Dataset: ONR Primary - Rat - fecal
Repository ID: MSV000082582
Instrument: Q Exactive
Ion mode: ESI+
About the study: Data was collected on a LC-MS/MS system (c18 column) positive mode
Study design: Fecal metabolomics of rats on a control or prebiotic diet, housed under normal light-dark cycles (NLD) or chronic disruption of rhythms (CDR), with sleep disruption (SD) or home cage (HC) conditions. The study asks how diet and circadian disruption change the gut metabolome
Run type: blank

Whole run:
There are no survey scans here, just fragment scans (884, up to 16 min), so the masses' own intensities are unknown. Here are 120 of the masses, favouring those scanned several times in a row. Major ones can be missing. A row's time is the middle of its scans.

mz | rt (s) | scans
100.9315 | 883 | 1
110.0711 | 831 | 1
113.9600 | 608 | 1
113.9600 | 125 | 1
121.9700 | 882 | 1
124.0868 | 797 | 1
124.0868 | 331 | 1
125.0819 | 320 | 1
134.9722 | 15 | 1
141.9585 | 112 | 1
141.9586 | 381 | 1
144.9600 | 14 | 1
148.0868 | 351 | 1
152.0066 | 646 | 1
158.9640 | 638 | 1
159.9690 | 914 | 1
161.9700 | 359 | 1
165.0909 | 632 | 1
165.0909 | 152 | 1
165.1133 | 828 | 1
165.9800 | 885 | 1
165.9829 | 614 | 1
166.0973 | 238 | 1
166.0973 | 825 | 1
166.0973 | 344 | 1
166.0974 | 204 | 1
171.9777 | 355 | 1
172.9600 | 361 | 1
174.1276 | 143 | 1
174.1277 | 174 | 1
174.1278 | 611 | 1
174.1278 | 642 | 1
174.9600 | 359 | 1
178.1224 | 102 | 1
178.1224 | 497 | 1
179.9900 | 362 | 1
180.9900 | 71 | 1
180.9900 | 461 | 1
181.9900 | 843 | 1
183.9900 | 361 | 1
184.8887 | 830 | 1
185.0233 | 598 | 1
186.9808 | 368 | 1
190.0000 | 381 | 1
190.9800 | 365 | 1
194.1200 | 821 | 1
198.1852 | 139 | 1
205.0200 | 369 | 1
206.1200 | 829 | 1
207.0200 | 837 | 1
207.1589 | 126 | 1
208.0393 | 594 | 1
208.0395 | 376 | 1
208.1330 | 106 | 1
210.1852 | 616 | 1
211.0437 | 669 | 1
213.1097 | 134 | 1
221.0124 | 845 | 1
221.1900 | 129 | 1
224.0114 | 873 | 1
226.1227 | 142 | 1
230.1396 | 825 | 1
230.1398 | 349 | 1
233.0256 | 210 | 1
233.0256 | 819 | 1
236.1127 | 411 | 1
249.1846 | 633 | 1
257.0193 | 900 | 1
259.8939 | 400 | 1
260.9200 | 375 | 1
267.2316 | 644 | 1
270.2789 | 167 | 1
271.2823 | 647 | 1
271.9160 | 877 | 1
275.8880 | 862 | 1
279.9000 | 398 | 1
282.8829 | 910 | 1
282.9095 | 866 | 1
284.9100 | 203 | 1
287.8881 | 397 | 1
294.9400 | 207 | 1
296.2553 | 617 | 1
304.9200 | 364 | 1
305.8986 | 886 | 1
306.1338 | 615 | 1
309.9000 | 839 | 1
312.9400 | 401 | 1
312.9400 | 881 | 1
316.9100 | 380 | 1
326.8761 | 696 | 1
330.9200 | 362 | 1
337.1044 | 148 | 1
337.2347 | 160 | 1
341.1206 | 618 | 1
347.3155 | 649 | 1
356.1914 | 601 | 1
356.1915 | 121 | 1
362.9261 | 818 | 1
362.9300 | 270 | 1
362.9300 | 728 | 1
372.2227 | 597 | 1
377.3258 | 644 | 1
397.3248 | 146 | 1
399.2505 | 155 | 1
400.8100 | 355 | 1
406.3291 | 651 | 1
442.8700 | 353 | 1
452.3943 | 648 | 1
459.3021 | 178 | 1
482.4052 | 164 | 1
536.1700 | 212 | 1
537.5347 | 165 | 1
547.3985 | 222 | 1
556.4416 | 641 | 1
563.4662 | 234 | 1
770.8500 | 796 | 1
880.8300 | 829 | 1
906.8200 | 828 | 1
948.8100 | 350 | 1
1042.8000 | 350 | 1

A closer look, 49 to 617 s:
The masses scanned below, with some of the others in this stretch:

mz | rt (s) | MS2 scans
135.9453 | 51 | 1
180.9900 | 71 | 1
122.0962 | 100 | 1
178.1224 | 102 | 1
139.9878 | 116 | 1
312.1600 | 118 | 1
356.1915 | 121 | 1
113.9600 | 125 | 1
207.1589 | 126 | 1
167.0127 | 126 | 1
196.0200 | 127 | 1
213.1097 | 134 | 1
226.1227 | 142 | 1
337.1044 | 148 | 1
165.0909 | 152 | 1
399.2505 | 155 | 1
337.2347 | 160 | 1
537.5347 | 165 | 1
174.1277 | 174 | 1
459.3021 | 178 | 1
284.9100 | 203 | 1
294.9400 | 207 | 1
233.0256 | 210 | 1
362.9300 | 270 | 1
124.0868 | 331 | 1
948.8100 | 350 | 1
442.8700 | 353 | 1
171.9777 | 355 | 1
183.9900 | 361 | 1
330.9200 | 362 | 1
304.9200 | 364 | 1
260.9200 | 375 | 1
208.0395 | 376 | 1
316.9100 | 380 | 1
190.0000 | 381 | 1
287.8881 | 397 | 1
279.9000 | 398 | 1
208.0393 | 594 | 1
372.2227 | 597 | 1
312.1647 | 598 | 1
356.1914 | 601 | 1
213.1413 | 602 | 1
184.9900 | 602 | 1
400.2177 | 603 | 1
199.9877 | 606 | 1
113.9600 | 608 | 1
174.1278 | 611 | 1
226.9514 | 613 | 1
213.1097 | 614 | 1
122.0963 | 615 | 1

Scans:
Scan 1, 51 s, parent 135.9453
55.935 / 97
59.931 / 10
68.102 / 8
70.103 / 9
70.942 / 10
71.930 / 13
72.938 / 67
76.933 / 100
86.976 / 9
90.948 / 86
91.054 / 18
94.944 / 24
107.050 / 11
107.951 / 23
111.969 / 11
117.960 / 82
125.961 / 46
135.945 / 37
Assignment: Reads as inorganic or metal-containing ion. Confidence 0.80.

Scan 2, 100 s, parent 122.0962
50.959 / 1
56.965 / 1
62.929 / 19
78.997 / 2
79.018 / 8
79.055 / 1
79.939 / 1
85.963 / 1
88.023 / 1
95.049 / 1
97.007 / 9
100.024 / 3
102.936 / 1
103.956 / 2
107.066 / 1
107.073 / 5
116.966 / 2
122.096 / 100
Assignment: Ion C8H12N+, likely [M+H]+ of C8H11N; structure open.

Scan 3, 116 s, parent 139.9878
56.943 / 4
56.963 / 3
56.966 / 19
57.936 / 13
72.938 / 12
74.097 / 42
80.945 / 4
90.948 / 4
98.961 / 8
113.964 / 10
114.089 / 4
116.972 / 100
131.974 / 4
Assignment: Reads as inorganic or metal-containing ion. Confidence 0.80.

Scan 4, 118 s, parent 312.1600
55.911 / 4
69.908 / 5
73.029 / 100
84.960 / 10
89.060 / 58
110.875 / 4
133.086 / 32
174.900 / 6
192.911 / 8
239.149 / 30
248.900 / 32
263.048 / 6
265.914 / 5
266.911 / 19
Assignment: Unknown.

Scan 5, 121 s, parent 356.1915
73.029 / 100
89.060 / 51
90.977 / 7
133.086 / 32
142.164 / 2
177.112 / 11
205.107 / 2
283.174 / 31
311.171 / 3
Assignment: Assigned ions: 283.174 C12H27O7+, 133.086 C6H13O3+, 89.060 C4H9O2+, 73.029 C3H5O2+. Ion C14H30NO9+, likely [M+NH4]+ of C14H26O9; structure open. Confidence 0.72.
Structure candidates for C14H26O9 [M+NH4]+, most likely first:
O=C(O)CCOCCOCCOCCOCCOCCC(=O)O 18%
O=COCCOCCOCCOCCOCCOCCOC=O (in silico) 6%
not listed 76%

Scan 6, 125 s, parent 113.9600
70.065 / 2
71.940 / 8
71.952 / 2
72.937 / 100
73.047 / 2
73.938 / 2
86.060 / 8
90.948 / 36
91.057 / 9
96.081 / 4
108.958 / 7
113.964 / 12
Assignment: Reads as inorganic or metal-containing ion. Confidence 0.80.

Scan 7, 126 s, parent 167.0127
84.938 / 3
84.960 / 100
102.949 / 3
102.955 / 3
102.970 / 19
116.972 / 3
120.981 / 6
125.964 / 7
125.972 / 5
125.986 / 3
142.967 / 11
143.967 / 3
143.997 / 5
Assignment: Reads as inorganic or metal-containing ion. Confidence 0.80.

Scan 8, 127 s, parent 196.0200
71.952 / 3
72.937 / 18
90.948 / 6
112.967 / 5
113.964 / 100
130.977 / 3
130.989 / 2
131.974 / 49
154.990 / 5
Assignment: Reads as inorganic or metal-containing ion. Confidence 0.80.

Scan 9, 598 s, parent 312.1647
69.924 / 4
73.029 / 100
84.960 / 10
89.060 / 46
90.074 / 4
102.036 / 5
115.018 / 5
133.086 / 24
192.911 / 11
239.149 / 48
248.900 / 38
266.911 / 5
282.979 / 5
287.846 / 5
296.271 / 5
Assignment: Ion C12H26NO8+, likely [M+NH4]+ of C12H22O8; structure open. A better scan would help confirm this. Confidence 0.72.
Structure candidates for C12H22O8 [M+NH4]+, most likely first:
O=COCCOCCOCCOCCOCCOC=O (in silico) 10%
O=C(O)CCOCCOCCOCCOCCC(=O)O 5%
not listed 85%

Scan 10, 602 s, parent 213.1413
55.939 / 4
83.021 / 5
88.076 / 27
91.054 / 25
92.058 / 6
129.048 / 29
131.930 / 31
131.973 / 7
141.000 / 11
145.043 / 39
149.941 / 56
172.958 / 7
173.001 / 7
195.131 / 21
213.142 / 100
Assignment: Precursor loses H2O to 195.131.

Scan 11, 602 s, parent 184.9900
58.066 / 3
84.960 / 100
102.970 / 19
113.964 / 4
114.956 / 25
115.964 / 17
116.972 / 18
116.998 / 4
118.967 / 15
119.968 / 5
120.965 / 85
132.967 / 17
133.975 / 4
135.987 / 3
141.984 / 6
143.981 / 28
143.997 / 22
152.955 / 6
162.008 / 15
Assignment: Reads as inorganic or metal-containing ion. Confidence 0.80.

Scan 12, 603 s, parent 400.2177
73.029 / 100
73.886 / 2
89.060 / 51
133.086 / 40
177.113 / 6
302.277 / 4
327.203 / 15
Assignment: Assigned ions: 133.086 C6H13O3+, 89.060 C4H9O2+, 73.029 C3H5O2+. Tentative composition C16H34NO10+. Confidence 0.65.
Structure candidates for C16H30O10 [M+NH4]+, most likely first:
O=C(O)CCOCCOCCOCCOCCOCCOCCC(=O)O 26%
O=COCCOCCOCCOCCOCCOCCOCCOC=O (in silico) 3%
not listed 71%

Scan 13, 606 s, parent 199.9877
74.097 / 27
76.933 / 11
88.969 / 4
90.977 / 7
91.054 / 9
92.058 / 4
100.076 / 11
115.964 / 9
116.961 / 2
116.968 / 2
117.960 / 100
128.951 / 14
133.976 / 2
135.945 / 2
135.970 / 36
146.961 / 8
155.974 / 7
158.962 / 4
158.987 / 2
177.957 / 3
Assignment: Reads as inorganic or metal-containing ion. Confidence 0.80.

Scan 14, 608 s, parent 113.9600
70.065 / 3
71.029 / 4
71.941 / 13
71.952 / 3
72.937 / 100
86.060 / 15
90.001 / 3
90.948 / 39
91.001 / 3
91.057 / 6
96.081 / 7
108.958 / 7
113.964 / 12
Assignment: Reads as inorganic or metal-containing ion. A better scan would help confirm this. Confidence 0.78.

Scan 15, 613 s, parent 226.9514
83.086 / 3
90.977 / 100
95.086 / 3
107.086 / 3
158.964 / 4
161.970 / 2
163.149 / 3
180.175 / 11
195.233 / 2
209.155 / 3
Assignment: Reads as salt cluster ion. Confidence 0.97.

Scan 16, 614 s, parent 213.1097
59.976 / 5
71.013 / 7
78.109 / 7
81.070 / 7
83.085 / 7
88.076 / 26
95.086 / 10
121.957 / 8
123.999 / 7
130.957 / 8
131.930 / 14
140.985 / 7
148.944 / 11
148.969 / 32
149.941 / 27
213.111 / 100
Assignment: Reads as inorganic or metal-containing ion. A better scan would help confirm this. Confidence 0.78.

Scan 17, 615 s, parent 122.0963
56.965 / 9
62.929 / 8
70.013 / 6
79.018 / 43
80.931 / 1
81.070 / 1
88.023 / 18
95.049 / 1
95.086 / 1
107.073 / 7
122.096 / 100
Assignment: Tentative composition C8H12N+. This spectrum alone may not be enough to confirm it.

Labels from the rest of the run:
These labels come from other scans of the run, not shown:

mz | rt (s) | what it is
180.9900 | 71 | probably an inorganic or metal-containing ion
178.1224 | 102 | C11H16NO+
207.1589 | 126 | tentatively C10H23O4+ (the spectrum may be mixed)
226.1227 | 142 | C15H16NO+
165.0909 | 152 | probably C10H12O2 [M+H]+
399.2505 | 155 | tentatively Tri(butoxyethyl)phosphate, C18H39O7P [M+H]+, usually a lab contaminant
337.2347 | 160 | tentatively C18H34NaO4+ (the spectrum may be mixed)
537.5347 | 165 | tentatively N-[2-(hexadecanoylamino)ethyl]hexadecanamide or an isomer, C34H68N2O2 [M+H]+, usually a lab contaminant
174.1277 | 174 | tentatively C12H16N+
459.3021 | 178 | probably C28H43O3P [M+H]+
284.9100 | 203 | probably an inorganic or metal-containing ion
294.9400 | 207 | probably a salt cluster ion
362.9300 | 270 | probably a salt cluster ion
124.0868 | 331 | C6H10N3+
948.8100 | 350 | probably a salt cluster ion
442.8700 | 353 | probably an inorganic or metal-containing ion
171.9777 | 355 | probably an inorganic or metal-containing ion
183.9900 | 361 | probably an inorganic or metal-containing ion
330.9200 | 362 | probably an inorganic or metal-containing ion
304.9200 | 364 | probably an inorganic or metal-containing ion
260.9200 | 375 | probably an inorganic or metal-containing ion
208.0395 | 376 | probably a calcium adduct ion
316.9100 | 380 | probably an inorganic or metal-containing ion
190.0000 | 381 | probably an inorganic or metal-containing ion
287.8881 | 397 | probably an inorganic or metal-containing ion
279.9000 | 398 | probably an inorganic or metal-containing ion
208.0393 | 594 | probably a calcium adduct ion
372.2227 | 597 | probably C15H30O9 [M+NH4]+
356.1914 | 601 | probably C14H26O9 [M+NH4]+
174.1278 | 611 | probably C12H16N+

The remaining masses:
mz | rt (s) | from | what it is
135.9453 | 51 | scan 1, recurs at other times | probably an inorganic or metal-containing ion (perhaps background, or a peak's tail)
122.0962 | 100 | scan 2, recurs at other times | probably C8H11N [M+H]+ (perhaps background, or a peak's tail)
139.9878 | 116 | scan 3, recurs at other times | probably an inorganic or metal-containing ion (perhaps background, or a peak's tail)
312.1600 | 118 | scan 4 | unlabelled
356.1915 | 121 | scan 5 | probably C14H26O9 [M+NH4]+
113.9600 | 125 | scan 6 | probably an inorganic or metal-containing ion
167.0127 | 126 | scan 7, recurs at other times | probably an inorganic or metal-containing ion (perhaps background, or a peak's tail)
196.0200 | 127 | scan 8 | probably an inorganic or metal-containing ion
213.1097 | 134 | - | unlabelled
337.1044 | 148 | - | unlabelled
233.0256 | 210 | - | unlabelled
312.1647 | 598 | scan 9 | probably C12H22O8 [M+NH4]+
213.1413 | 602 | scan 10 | unlabelled
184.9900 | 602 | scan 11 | probably an inorganic or metal-containing ion
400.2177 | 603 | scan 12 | tentatively C16H34NO10+
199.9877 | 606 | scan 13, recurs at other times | probably an inorganic or metal-containing ion (perhaps background, or a peak's tail)
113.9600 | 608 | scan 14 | probably an inorganic or metal-containing ion
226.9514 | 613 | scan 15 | probably a salt cluster ion
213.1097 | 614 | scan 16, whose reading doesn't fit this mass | unlabelled
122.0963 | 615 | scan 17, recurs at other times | tentatively C8H12N+ (perhaps background, or a peak's tail)